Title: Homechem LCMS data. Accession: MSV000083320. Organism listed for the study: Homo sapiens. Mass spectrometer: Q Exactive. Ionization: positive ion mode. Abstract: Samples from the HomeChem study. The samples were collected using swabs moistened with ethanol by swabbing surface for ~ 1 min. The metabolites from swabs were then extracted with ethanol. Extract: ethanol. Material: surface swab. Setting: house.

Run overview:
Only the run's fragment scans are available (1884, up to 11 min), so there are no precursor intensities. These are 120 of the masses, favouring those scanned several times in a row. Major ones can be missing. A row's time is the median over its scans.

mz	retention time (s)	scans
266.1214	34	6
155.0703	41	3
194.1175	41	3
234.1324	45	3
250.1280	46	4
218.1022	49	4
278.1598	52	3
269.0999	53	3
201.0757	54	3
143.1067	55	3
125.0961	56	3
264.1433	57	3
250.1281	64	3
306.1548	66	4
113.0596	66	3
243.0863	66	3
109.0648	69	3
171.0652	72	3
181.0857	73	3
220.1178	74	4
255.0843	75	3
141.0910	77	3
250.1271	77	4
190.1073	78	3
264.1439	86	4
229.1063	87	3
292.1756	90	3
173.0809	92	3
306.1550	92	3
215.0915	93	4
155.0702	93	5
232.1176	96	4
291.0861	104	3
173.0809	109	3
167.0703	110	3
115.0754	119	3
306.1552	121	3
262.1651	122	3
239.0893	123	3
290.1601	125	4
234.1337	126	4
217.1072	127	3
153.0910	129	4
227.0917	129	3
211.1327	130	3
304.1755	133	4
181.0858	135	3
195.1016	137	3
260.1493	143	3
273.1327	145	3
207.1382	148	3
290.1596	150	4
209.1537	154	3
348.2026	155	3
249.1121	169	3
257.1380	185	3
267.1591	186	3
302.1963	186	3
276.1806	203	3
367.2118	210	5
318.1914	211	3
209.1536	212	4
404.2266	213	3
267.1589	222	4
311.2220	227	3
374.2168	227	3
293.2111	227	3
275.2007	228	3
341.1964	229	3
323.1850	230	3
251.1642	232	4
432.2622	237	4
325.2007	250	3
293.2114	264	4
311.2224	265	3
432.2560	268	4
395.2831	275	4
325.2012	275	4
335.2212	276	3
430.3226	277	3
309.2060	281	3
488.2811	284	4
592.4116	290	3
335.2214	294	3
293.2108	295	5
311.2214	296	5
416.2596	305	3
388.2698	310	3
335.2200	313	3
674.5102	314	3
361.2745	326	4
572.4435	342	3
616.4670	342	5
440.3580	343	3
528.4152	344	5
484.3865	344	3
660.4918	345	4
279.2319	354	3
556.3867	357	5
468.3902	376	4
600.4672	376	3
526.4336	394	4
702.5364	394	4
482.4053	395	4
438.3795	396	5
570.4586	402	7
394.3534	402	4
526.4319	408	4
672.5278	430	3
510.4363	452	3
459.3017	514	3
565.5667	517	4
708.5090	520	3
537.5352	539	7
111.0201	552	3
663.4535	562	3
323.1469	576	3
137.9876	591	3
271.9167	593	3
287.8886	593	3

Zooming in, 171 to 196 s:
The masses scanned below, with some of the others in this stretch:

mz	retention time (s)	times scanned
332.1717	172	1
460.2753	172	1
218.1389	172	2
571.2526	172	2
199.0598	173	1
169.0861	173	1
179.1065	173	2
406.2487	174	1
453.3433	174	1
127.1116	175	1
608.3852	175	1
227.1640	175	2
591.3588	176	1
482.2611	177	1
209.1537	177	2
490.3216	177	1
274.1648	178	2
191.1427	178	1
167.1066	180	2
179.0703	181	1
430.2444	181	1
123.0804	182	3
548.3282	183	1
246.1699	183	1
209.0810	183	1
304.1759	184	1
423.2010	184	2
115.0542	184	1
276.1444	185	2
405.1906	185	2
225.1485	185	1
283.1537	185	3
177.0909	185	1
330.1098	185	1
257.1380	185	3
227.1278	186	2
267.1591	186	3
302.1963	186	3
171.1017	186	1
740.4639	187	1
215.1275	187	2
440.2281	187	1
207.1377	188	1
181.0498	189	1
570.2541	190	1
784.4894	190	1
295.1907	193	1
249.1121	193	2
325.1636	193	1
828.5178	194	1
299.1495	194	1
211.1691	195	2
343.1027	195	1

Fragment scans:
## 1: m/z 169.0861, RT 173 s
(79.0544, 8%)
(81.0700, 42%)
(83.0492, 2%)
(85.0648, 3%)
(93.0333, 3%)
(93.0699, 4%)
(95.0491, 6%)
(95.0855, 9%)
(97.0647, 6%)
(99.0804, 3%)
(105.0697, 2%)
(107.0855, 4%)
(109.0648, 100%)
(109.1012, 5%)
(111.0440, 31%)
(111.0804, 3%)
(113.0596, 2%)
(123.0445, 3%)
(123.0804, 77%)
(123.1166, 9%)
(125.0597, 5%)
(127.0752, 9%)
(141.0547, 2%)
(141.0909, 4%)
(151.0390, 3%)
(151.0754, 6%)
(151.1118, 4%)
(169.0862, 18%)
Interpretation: Composition C9H13O3+; not identified further.
Annotated peaks:
  169.0862: C9H13O3+ precursor
  151.0754: C9H11O2+ (H2O lost)
  127.0752: C7H11O2+ (C2H2O lost)
  125.0597: C7H9O2+ (C2H4O lost)
  111.0440: C6H7O2+ (C3H6O lost)
  109.0648: C7H9O+ (C2H4O2 lost)
  97.0647: C6H9O+ (C3H4O2 lost)
  95.0855: C7H11+ (C2H2O3 lost)
  95.0491: C6H7O+ (C3H6O2 lost)
  81.0700: C6H9+ (C3H4O3 lost)
  79.0544: C6H7+ (C3H6O3 lost)

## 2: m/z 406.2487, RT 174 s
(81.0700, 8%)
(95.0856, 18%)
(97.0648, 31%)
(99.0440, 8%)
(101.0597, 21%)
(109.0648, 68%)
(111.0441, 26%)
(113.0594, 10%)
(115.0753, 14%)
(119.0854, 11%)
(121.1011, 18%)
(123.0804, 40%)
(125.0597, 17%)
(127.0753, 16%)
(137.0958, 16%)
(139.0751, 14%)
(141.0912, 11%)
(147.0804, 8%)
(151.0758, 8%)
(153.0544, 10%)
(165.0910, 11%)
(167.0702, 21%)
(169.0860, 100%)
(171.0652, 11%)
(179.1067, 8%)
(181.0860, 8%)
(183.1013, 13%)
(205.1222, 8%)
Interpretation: Small ions: 171.0652 C8H11O4+, 153.0544 C8H9O3+, 151.0758 C9H11O2+, 141.0912 C8H13O2+, 137.0958 C9H13O+, 127.0753 C7H11O2+, 125.0597 C7H9O2+, 119.0854 C9H11+, 115.0753 C6H11O2+, 113.0594 C6H9O2+, 111.0441 C6H7O2+, 109.0648 C7H9O+, 101.0597 C5H9O2+, 99.0440 C5H7O2+, 97.0648 C6H9O+, 95.0856 C7H11+, 81.0700 C6H9+.

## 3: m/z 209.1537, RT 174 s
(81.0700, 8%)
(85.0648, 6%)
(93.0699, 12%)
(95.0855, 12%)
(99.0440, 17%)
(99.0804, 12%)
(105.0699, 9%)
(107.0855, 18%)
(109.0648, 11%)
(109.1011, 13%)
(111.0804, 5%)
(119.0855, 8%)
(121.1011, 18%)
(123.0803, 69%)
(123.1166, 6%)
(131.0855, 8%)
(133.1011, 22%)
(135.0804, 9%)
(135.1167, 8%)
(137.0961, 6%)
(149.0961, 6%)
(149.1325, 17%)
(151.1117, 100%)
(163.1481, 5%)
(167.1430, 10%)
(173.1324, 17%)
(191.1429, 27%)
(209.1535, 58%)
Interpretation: Composition C13H21O2+; not identified further.
Annotated peaks:
  209.1535: C13H21O2+ precursor
  191.1429: C13H19O+ (H2O lost)
  173.1324: C13H17+ (2 H2O lost)
  167.1430: C11H19O+ (C2H2O lost)
  163.1481: C12H19+ (CH2O2 lost)
  151.1117: C10H15O+ (C3H6O lost)
  149.1325: C11H17+ (C2H4O2 lost)
  149.0961: C10H13O+ (C3H8O lost)
  137.0961: C9H13O+ (C4H8O lost)
  135.1167: C10H15+ (C3H6O2 lost)
  135.0804: C9H11O+ (C4H10O lost)
  133.1011: C10H13+ (C3H8O2 lost)
  131.0855: C10H11+
  123.1166: C9H15+ (C4H6O2 lost)
  119.0855: C9H11+ (C4H10O2 lost)
  111.0804: C7H11O+ (C6H10O lost)
  109.1011: C8H13+
  109.0648: C7H9O+
  107.0855: C8H11+
  105.0699: C8H9+
  99.0804: C6H11O+
  99.0440: C5H7O2+
  95.0855: C7H11+
  93.0699: C7H9+
  85.0648: C5H9O+
  81.0700: C6H9+

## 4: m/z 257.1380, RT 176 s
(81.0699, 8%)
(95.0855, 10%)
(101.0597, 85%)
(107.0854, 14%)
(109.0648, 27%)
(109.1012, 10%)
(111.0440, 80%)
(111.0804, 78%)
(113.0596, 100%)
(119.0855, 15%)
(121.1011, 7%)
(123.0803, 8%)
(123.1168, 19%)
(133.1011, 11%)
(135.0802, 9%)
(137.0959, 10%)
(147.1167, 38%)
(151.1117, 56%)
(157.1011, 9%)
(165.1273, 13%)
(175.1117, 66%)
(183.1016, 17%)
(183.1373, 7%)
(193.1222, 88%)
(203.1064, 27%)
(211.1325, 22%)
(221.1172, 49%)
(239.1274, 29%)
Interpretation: Composition C13H21O5+; not identified further.
Annotated peaks:
  239.1274: C13H19O4+ (H2O lost)
  221.1172: C13H17O3+ (2 H2O lost)
  211.1325: C12H19O3+ (CH2O2 lost)
  203.1064: C13H15O2+ (3 H2O lost)
  193.1222: C12H17O2+ (CH2O2 + H2O lost)
  183.1373: C11H19O2+ (C2H2O3 lost)
  183.1016: C10H15O3+ (C3H6O2 lost)
  175.1117: C12H15O+
  165.1273: C11H17O+ (C2H4O4 lost)
  157.1011: C12H13+
  151.1117: C10H15O+
  147.1167: C11H15+
  137.0959: C9H13O+
  135.0802: C9H11O+
  133.1011: C10H13+
  123.1168: C9H15+
  119.0855: C9H11+
  113.0596: C6H9O2+
  111.0804: C7H11O+
  111.0440: C6H7O2+
  109.1012: C8H13+
  109.0648: C7H9O+
  107.0854: C8H11+
  101.0597: C5H9O2+
  95.0855: C7H11+
  81.0699: C6H9+

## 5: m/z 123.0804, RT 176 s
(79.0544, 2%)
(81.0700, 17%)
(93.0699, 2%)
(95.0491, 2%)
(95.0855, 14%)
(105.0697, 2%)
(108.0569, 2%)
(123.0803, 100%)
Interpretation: Composition C8H11O+; not identified further.
Annotated peaks:
  108.0569: C7H8O+•
  105.0697: C8H9+ (H2O lost)
  95.0855: C7H11+ (CO lost)
  95.0491: C6H7O+ (C2H4 lost)
  93.0699: C7H9+ (CH2O lost)
  81.0700: C6H9+ (C2H2O lost)
  79.0544: C6H7+ (C2H4O lost)

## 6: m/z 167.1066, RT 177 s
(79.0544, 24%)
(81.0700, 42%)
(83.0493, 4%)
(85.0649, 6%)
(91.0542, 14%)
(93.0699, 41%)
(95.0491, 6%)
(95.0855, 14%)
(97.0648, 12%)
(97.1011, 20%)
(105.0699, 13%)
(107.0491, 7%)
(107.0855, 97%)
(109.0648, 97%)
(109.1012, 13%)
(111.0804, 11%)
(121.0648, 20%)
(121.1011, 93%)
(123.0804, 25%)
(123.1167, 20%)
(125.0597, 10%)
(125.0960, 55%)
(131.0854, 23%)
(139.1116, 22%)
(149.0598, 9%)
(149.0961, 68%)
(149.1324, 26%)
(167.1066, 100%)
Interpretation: Composition C10H15O2+; not identified further.
Annotated peaks:
  167.1066: C10H15O2+ precursor
  149.0961: C10H13O+ (H2O lost)
  139.1116: C9H15O+ (CO lost)
  131.0854: C10H11+ (2 H2O lost)
  125.0960: C8H13O+ (C2H2O lost)
  125.0597: C7H9O2+ (C3H6 lost)
  123.1167: C9H15+ (CO2 lost)
  121.0648: C8H9O+ (C2H6O lost)
  111.0804: C7H11O+ (C3H4O lost)
  109.1012: C8H13+ (C2H2O2 lost)
  109.0648: C7H9O+ (C3H6O lost)
  107.0855: C8H11+ (C2H4O2 lost)
  107.0491: C7H7O+ (C3H8O lost)
  105.0699: C8H9+ (C2H6O2 lost)
  97.1011: C7H13+ (C3H2O2 lost)
  97.0648: C6H9O+ (C4H6O lost)
  95.0855: C7H11+ (C3H4O2 lost)
  95.0491: C6H7O+ (C4H8O lost)
  93.0699: C7H9+ (C3H6O2 lost)
  91.0542: C7H7+ (C3H8O2 lost)
  85.0649: C5H9O+ (C5H6O lost)
  83.0493: C5H7O+ (C5H8O lost)
  81.0700: C6H9+ (C4H6O2 lost)
  79.0544: C6H7+ (C4H8O2 lost)

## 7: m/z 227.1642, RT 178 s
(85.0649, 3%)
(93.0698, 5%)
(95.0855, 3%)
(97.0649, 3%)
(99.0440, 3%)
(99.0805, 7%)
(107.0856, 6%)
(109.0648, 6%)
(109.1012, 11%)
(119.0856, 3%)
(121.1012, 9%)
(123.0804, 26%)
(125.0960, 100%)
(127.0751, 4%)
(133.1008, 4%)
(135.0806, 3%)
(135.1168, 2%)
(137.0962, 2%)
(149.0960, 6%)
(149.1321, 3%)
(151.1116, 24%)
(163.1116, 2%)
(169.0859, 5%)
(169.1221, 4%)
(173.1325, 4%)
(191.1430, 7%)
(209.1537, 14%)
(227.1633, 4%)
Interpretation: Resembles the [M+H-H2O]+ spectrum of 10-Hydroxydecanoic acid (O=C(O)CCCCCCCCCO, m/z 171.1380); the precursor differs by +C3H4O. Ion formula C13H23O3+. The scaffold is a hypothesis.
Annotated peaks:
  227.1633: C13H23O3+ precursor
  209.1537: C13H21O2+ (H2O lost)
  191.1430: C13H19O+ (2 H2O lost)
  169.1221: C10H17O2+ (C3H6O lost)
  163.1116: C11H15O+
  151.1116: C10H15O+ (C3H8O2 lost)
  149.0960: C10H13O+
  137.0962: C9H13O+ (C4H10O2 lost)
  135.1168: C10H15+ (C3H8O3 lost)
  127.0751: C7H11O2+
  125.0960: C8H13O+
  109.1012: C8H13+
  107.0856: C8H11+
  99.0805: C6H11O+
  97.0649: C6H9O+
  95.0855: C7H11+
  93.0698: C7H9+
  85.0649: C5H9O+

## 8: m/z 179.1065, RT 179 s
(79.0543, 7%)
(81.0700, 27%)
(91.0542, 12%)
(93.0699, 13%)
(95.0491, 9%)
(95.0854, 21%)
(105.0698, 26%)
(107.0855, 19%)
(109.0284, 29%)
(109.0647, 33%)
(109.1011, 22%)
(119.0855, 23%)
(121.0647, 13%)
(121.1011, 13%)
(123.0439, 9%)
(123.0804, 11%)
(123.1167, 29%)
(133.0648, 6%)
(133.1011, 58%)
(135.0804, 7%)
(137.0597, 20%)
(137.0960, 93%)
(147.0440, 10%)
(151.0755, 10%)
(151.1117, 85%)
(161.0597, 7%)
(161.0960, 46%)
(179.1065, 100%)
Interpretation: Composition C11H15O2+; not identified further.
Annotated peaks:
  179.1065: C11H15O2+ precursor
  161.0960: C11H13O+ (H2O lost)
  151.1117: C10H15O+ (CO lost)
  151.0755: C9H11O2+ (C2H4 lost)
  137.0960: C9H13O+ (C2H2O lost)
  137.0597: C8H9O2+ (C3H6 lost)
  135.0804: C9H11O+ (C2H4O lost)
  133.1011: C10H13+ (CH2O2 lost)
  133.0648: C9H9O+ (C2H6O lost)
  123.1167: C9H15+ (C2O2 lost)
  123.0439: C7H7O2+ (C4H8 lost)
  121.0647: C8H9O+ (C3H6O lost)
  119.0855: C9H11+ (C2H4O2 lost)
  109.1011: C8H13+ (C3H2O2 lost)
  109.0647: C7H9O+ (C4H6O lost)
  109.0284: C6H5O2+ (C5H10 lost)
  107.0855: C8H11+ (C3H4O2 lost)
  105.0698: C8H9+ (C3H6O2 lost)
  95.0854: C7H11+ (C4H4O2 lost)
  95.0491: C6H7O+ (C5H8O lost)
  93.0699: C7H9+ (C4H6O2 lost)
  91.0542: C7H7+ (C4H8O2 lost)
  81.0700: C6H9+ (C5H6O2 lost)
  79.0543: C6H7+

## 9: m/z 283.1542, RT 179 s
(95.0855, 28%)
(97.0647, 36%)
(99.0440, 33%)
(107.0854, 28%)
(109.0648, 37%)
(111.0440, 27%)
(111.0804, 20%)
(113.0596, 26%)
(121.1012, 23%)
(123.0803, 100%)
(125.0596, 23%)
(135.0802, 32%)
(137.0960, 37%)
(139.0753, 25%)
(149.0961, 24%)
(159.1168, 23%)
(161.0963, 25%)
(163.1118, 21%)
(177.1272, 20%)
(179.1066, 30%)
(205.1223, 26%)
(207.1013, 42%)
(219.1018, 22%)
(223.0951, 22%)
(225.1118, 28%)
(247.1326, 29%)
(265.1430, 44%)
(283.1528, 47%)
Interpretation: Composition C15H23O5+; not identified further.
Annotated peaks:
  283.1528: C15H23O5+ precursor
  265.1430: C15H21O4+ (H2O lost)
  247.1326: C15H19O3+ (2 H2O lost)
  225.1118: C12H17O4+ (C3H6O lost)
  219.1018: C13H15O3+
  207.1013: C12H15O3+ (C3H8O2 lost)
  205.1223: C13H17O2+ (C2H6O3 lost)
  179.1066: C11H15O2+
  177.1272: C12H17O+
  163.1118: C11H15O+
  161.0963: C11H13O+
  159.1168: C12H15+
  149.0961: C10H13O+
  139.0753: C8H11O2+
  137.0960: C9H13O+
  135.0802: C9H11O+
  125.0596: C7H9O2+
  113.0596: C6H9O2+
  111.0804: C7H11O+
  111.0440: C6H7O2+
  109.0648: C7H9O+
  107.0854: C8H11+
  99.0440: C5H7O2+
  97.0647: C6H9O+
  95.0855: C7H11+

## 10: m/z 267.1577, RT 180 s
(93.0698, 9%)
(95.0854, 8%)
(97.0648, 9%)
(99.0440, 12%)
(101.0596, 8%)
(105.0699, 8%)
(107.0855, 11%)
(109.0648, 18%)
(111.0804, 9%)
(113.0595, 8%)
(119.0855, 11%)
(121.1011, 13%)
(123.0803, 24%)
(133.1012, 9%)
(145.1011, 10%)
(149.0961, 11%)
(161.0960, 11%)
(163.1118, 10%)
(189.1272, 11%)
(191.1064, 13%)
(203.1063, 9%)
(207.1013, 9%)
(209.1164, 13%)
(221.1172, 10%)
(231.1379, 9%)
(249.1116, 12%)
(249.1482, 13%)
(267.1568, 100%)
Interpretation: Losses from the precursor: H2O to 249.1482. Small ions: 163.1118 C11H15O+, 149.0961 C10H13O+, 145.1011 C11H13+, 133.1012 C10H13+, 119.0855 C9H11+, 113.0595 C6H9O2+, 111.0804 C7H11O+, 109.0648 C7H9O+, 107.0855 C8H11+, 105.0699 C8H9+, 101.0596 C5H9O2+, 99.0440 C5H7O2+, 97.0648 C6H9O+, 95.0854 C7H11+, 93.0698 C7H9+.

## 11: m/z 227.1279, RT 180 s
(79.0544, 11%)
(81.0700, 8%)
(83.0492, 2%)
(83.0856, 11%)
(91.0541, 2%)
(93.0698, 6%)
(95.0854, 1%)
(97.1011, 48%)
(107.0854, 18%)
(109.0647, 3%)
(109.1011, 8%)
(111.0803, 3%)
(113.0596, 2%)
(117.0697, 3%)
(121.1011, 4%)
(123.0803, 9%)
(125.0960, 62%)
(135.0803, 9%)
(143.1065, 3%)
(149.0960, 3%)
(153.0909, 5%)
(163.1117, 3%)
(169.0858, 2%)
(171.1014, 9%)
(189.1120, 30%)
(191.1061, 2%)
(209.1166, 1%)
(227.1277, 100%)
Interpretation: Composition C12H19O4+; not identified further. Possibly formed in the source.
Annotated peaks:
  227.1277: C12H19O4+ precursor
  189.1120: C9H17O4+ (C3H2 lost)
  171.1014: C9H15O3+ (C3H4O lost)
  163.1117: C11H15O+ (CH2O2 + H2O lost)
  153.0909: C9H13O2+ (C3H6O2 lost)
  149.0960: C10H13O+ (C2H6O3 lost)
  143.1065: C8H15O2+ (C4H4O2 lost)
  135.0803: C9H11O+ (C3H8O3 lost)
  125.0960: C8H13O+
  117.0697: C9H9+
  111.0803: C7H11O+
  109.1011: C8H13+
  109.0647: C7H9O+
  107.0854: C8H11+
  97.1011: C7H13+
  93.0698: C7H9+
  83.0856: C6H11+
  81.0700: C6H9+
  79.0544: C6H7+

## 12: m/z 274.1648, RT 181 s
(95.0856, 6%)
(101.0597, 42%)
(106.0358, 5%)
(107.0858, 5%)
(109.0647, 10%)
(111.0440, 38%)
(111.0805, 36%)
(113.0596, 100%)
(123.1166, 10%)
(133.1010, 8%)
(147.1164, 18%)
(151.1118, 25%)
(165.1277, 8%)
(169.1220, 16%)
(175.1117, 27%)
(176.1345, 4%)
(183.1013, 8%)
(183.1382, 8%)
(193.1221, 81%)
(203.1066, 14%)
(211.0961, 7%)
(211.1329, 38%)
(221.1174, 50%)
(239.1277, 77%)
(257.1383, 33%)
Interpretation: Ion C13H24NO5+, likely [M+NH4]+ of C13H20O5; structure open.
Structure candidates for C13H20O5 [M+NH4]+, most likely first:
  37% CC1CC(C)(C2OC(=O)C(C)C(O)C2C)OC1=O
  8% CC(=O)C1(C)CC2(O)CC(C)(C(C)=O)OC2(C)O1
  55% not listed
Annotated peaks:
  257.1383: C13H21O5+ (NH3 lost)
  239.1277: C13H19O4+ (H2O + NH3 lost)
  221.1174: C13H17O3+ (2 H2O + NH3 lost)
  211.1329: C12H19O3+ (CH5NO2 lost)
  211.0961: C11H15O4+
  203.1066: C13H15O2+
  193.1221: C12H17O2+
  183.1382: C11H19O2+ (C2H5NO3 lost)
  183.1013: C10H15O3+ (C3H9NO2 lost)
  175.1117: C12H15O+
  169.1220: C10H17O2+
  165.1277: C11H17O+
  151.1118: C10H15O+
  147.1164: C11H15+
  133.1010: C10H13+
  123.1166: C9H15+
  113.0596: C6H9O2+
  111.0805: C7H11O+
  111.0440: C6H7O2+
  109.0647: C7H9O+
  107.0858: C8H11+
  101.0597: C5H9O2+
  95.0856: C7H11+

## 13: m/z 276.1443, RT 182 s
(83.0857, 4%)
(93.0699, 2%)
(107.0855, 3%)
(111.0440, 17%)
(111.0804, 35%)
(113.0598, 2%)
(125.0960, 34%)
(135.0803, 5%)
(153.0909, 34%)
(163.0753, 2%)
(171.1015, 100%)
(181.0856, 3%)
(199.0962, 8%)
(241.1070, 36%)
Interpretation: Composition C12H22NO6+; not identified further.
Annotated peaks:
  241.1070: C12H17O5+ (H2O + NH3 lost)
  199.0962: C10H15O4+ (C2H7NO2 lost)
  171.1015: C9H15O3+
  153.0909: C9H13O2+
  135.0803: C9H11O+
  125.0960: C8H13O+
  111.0804: C7H11O+
  111.0440: C6H7O2+

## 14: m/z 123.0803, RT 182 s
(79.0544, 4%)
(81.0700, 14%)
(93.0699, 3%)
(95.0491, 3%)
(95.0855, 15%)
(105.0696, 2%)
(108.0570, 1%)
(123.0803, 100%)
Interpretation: Composition C8H11O+; not identified further.
Annotated peaks:
  105.0696: C8H9+ (H2O lost)
  95.0855: C7H11+ (CO lost)
  95.0491: C6H7O+ (C2H4 lost)
  93.0699: C7H9+ (CH2O lost)
  81.0700: C6H9+ (C2H2O lost)
  79.0544: C6H7+ (C2H4O lost)

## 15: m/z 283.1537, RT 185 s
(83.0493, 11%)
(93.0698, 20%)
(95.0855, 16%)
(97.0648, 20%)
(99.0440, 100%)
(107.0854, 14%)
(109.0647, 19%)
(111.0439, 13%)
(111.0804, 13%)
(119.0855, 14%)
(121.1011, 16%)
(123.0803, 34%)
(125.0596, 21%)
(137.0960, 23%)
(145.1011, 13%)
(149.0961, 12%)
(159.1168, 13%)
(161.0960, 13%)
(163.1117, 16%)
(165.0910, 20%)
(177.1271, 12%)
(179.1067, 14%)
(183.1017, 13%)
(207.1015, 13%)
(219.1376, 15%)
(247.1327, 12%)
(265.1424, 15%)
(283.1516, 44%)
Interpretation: Composition C15H23O5+; not identified further.
Annotated peaks:
  283.1516: C15H23O5+ precursor
  265.1424: C15H21O4+ (H2O lost)
  247.1327: C15H19O3+ (2 H2O lost)
  219.1376: C14H19O2+ (CH2O2 + H2O lost)
  207.1015: C12H15O3+ (C3H8O2 lost)
  183.1017: C10H15O3+
  179.1067: C11H15O2+
  177.1271: C12H17O+
  165.0910: C10H13O2+
  163.1117: C11H15O+
  161.0960: C11H13O+
  159.1168: C12H15+
  149.0961: C10H13O+
  145.1011: C11H13+
  137.0960: C9H13O+
  125.0596: C7H9O2+
  119.0855: C9H11+
  111.0804: C7H11O+
  111.0439: C6H7O2+
  109.0647: C7H9O+
  107.0854: C8H11+
  99.0440: C5H7O2+
  97.0648: C6H9O+
  95.0855: C7H11+
  93.0698: C7H9+
  83.0493: C5H7O+

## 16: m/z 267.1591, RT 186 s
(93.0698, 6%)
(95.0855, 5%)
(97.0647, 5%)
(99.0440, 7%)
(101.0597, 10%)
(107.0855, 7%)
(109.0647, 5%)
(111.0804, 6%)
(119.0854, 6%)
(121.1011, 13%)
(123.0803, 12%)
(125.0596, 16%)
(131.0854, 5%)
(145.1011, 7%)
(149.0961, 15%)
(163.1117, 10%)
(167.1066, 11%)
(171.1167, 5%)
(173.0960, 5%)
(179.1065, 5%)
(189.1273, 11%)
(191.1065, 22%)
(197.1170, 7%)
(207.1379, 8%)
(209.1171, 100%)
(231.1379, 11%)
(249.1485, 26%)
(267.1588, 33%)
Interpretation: Composition C15H23O4+; not identified further.
Annotated peaks:
  267.1588: C15H23O4+ precursor
  249.1485: C15H21O3+ (H2O lost)
  231.1379: C15H19O2+ (2 H2O lost)
  209.1171: C12H17O3+ (C3H6O lost)
  207.1379: C13H19O2+ (C2H4O2 lost)
  197.1170: C11H17O3+ (C4H6O lost)
  191.1065: C12H15O2+ (C3H8O2 lost)
  189.1273: C13H17O+ (C2H6O3 lost)
  179.1065: C11H15O2+ (C4H8O2 lost)
  173.0960: C12H13O+
  171.1167: C13H15+
  167.1066: C10H15O2+
  163.1117: C11H15O+
  149.0961: C10H13O+
  145.1011: C11H13+
  131.0854: C10H11+
  125.0596: C7H9O2+
  119.0854: C9H11+
  111.0804: C7H11O+
  109.0647: C7H9O+
  107.0855: C8H11+
  101.0597: C5H9O2+
  99.0440: C5H7O2+
  97.0647: C6H9O+
  95.0855: C7H11+
  93.0698: C7H9+

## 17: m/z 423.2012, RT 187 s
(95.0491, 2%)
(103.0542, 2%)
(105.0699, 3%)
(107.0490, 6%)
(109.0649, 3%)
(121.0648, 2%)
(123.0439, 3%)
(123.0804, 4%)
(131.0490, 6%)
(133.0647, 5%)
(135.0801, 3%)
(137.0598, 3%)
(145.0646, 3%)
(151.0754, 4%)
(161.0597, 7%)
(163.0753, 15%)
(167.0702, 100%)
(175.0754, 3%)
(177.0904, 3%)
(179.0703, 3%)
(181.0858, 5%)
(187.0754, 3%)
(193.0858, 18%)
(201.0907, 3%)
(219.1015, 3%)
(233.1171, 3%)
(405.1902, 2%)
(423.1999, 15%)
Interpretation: Composition C22H31O8+; not identified further.
Annotated peaks:
  423.1999: C22H31O8+ precursor
  193.0858: C11H13O3+
  181.0858: C10H13O3+
  167.0702: C9H11O3+
  163.0753: C10H11O2+
  161.0597: C10H9O2+
  151.0754: C9H11O2+
  133.0647: C9H9O+
  131.0490: C9H7O+
  107.0490: C7H7O+

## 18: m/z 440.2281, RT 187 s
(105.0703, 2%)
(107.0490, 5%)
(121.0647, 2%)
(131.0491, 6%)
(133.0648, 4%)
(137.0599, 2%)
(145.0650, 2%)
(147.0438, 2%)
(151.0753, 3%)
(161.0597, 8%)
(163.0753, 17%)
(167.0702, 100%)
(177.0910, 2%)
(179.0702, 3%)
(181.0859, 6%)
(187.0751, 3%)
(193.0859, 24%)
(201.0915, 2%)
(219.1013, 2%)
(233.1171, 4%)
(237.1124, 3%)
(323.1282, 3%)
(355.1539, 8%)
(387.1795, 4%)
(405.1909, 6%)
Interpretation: Tentatively 5,5'-Dimethoxysecoisolariciresinol, COc1cc(CC(CO)C(CO)Cc2cc(OC)c(O)c(OC)c2)cc(OC)c1O (C22H30O8, [M+NH4]+).
Structure candidates for C22H30O8 [M+NH4]+, most likely first:
  54% 5,5'-Dimethoxysecoisolariciresinol, COc1cc(CC(CO)C(CO)Cc2cc(OC)c(O)c(OC)c2)cc(OC)c1O
  46% not listed
Annotated peaks:
  405.1909: C22H29O7+ (H2O + NH3 lost)
  387.1795: C22H27O6+ (2 H2O + NH3 lost)
  355.1539: C21H23O5+
  233.1171: C14H17O3+
  193.0859: C11H13O3+
  181.0859: C10H13O3+
  167.0702: C9H11O3+
  163.0753: C10H11O2+
  161.0597: C10H9O2+
  131.0491: C9H7O+
  107.0490: C7H7O+

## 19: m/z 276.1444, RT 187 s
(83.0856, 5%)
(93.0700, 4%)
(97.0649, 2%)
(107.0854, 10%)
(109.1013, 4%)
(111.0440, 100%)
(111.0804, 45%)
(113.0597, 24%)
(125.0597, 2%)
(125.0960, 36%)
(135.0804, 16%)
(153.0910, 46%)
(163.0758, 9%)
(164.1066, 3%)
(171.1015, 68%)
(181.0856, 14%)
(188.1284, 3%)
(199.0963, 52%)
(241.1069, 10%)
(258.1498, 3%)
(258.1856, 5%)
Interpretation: Composition C12H22NO6+; not identified further.
Annotated peaks:
  241.1069: C12H17O5+ (H2O + NH3 lost)
  199.0963: C10H15O4+ (C2H7NO2 lost)
  181.0856: C10H13O3+
  171.1015: C9H15O3+
  163.0758: C10H11O2+
  153.0910: C9H13O2+
  135.0804: C9H11O+
  125.0960: C8H13O+
  113.0597: C6H9O2+
  111.0804: C7H11O+
  111.0440: C6H7O2+
  109.1013: C8H13+
  107.0854: C8H11+
  83.0856: C6H11+

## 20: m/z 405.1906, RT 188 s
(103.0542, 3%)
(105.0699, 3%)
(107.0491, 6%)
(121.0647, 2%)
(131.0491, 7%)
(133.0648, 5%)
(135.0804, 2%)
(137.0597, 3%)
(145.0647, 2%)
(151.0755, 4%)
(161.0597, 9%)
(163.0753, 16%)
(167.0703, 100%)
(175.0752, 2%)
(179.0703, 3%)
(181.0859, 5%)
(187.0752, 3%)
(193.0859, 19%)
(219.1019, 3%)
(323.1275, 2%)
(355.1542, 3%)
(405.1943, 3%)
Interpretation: Elutes with scan 18, and together they fit one molecule, C22H30O8, as [M+NH4]+ there and [M+H-H2O]+ here. So this ion is probably C22H29O7+.
Annotated peaks:
  405.1943: C22H29O7+ precursor
  193.0859: C11H13O3+
  181.0859: C10H13O3+
  167.0703: C9H11O3+
  163.0753: C10H11O2+
  161.0597: C10H9O2+
  133.0648: C9H9O+
  131.0491: C9H7O+
  107.0491: C7H7O+

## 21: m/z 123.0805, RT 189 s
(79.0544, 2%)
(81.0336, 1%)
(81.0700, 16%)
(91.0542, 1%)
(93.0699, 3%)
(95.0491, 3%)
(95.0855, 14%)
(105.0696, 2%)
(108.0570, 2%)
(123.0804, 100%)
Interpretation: Composition C8H11O+; not identified further.
Annotated peaks:
  105.0696: C8H9+ (H2O lost)
  95.0855: C7H11+ (CO lost)
  95.0491: C6H7O+ (C2H4 lost)
  93.0699: C7H9+ (CH2O lost)
  91.0542: C7H7+ (CH4O lost)
  81.0700: C6H9+ (C2H2O lost)
  79.0544: C6H7+ (C2H4O lost)

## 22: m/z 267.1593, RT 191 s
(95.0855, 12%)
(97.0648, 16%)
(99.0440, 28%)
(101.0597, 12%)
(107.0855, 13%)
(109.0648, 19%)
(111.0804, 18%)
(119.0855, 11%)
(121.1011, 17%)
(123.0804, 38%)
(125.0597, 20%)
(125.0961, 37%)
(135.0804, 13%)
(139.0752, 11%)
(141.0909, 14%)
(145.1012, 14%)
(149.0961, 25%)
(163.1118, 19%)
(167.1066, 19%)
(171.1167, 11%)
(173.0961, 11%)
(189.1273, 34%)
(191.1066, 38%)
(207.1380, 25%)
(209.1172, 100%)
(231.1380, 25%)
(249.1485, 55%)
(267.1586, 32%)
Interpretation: Composition C15H23O4+; not identified further.
Annotated peaks:
  267.1586: C15H23O4+ precursor
  249.1485: C15H21O3+ (H2O lost)
  231.1380: C15H19O2+ (2 H2O lost)
  209.1172: C12H17O3+ (C3H6O lost)
  207.1380: C13H19O2+ (C2H4O2 lost)
  191.1066: C12H15O2+ (C3H8O2 lost)
  189.1273: C13H17O+ (C2H6O3 lost)
  173.0961: C12H13O+
  171.1167: C13H15+
  167.1066: C10H15O2+
  163.1118: C11H15O+
  149.0961: C10H13O+
  145.1012: C11H13+
  141.0909: C8H13O2+
  139.0752: C8H11O2+
  135.0804: C9H11O+
  125.0961: C8H13O+
  125.0597: C7H9O2+
  119.0855: C9H11+
  111.0804: C7H11O+
  109.0648: C7H9O+
  107.0855: C8H11+
  101.0597: C5H9O2+
  99.0440: C5H7O2+
  97.0648: C6H9O+
  95.0855: C7H11+

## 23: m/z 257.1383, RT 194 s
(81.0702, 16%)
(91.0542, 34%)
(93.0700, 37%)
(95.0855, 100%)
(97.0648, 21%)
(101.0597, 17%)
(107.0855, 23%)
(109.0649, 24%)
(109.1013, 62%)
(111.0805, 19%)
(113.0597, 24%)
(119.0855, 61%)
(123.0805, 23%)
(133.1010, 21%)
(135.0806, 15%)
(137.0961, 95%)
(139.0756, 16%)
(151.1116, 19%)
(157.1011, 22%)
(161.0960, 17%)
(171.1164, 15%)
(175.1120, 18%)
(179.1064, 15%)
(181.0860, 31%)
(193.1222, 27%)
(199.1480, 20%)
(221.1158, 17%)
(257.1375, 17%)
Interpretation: Composition C13H21O5+; not identified further.
Annotated peaks:
  257.1375: C13H21O5+ precursor
  193.1222: C12H17O2+ (CH2O2 + H2O lost)
  181.0860: C10H13O3+ (C3H8O2 lost)
  179.1064: C11H15O2+ (C2H6O3 lost)
  175.1120: C12H15O+
  161.0960: C11H13O+
  157.1011: C12H13+
  151.1116: C10H15O+
  139.0756: C8H11O2+
  137.0961: C9H13O+
  135.0806: C9H11O+
  133.1010: C10H13+
  119.0855: C9H11+
  113.0597: C6H9O2+
  111.0805: C7H11O+
  109.1013: C8H13+
  109.0649: C7H9O+
  107.0855: C8H11+
  101.0597: C5H9O2+
  97.0648: C6H9O+
  95.0855: C7H11+
  93.0700: C7H9+
  91.0542: C7H7+
  81.0702: C6H9+

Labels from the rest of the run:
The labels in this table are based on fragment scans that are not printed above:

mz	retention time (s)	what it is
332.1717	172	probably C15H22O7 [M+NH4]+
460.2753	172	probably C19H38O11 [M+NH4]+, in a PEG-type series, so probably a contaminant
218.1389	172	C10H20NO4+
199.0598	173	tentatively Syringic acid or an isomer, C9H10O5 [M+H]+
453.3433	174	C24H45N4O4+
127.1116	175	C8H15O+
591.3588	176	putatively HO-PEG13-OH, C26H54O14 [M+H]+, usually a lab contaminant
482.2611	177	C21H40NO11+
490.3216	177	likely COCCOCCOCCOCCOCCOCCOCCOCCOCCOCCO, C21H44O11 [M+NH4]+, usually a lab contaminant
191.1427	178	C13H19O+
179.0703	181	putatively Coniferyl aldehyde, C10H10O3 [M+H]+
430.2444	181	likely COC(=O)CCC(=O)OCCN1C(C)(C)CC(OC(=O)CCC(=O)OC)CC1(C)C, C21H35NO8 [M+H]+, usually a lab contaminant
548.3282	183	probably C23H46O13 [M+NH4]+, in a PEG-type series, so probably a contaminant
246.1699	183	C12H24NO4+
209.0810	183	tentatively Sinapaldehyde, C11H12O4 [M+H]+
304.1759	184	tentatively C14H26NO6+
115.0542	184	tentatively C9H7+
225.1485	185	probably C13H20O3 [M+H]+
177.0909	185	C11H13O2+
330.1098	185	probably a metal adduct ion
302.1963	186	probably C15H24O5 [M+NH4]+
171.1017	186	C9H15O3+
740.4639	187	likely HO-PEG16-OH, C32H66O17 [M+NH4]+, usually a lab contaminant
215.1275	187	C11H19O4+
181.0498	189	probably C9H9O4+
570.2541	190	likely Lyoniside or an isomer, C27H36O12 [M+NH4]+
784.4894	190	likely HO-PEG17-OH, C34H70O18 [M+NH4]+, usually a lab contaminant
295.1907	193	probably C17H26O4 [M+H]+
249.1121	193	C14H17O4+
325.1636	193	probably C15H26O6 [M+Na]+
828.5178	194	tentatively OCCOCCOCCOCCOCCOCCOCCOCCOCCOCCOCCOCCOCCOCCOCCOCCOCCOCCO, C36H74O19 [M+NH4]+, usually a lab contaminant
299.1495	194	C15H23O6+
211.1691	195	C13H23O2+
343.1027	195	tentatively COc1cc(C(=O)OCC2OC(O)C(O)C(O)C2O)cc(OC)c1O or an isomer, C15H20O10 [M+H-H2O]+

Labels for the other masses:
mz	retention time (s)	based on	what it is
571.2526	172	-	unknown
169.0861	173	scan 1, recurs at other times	C9H13O3+ (perhaps background, or a peak's tail)
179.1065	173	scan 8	C11H15O2+
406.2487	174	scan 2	unknown
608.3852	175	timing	probably [M+NH4]+ of the molecule that gives 591.3588 (putatively HO-PEG13-OH), usually a lab contaminant
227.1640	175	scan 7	C13H23O3+
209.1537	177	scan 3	C13H21O2+
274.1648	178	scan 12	probably C13H20O5 [M+NH4]+
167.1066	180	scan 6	C10H15O2+
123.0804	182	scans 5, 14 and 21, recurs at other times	C8H11O+ (perhaps background, or a peak's tail)
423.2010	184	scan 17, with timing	probably [M+H]+ of the molecule that gives 440.2281 (tentatively 5,5'-Dimethoxysecoisolariciresinol)
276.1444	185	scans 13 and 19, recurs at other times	C12H22NO6+ (perhaps background, or a peak's tail)
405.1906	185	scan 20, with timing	probably [M+H-H2O]+ of the molecule that gives 440.2281 (tentatively 5,5'-Dimethoxysecoisolariciresinol)
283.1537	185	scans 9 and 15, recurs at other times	C15H23O5+ (perhaps background, or a peak's tail)
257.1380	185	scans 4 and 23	C13H21O5+
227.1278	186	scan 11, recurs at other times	C12H19O4+ (perhaps background, or a peak's tail)
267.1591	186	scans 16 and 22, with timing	probably [M+H-H2O]+ of the molecule that gives 302.1963 (C15H24O5)
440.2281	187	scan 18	tentatively 5,5'-Dimethoxysecoisolariciresinol, C22H30O8 [M+NH4]+
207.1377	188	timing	probably [M+H-H2O]+ of the molecule that gives 225.1485 (C13H20O3)

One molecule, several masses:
- At 176 s, 2 masses probably come from one molecule, putatively HO-PEG13-OH (C26H54O14), usually a lab contaminant: 591.3588 [M+H]+ and 608.3852 [M+NH4]+.
- At 185 s, 2 masses probably come from one molecule, C13H20O3: 225.1485 [M+H]+ and 207.1377 [M+H-H2O]+.
- At 186 s, 2 masses probably come from one molecule, C15H24O5: 302.1963 [M+NH4]+ and 267.1591 [M+H-H2O]+.
- At 187 s, 3 masses probably come from one molecule, tentatively 5,5'-Dimethoxysecoisolariciresinol (C22H30O8): 440.2281 [M+NH4]+, 423.2010 [M+H]+ and 405.1906 [M+H-H2O]+.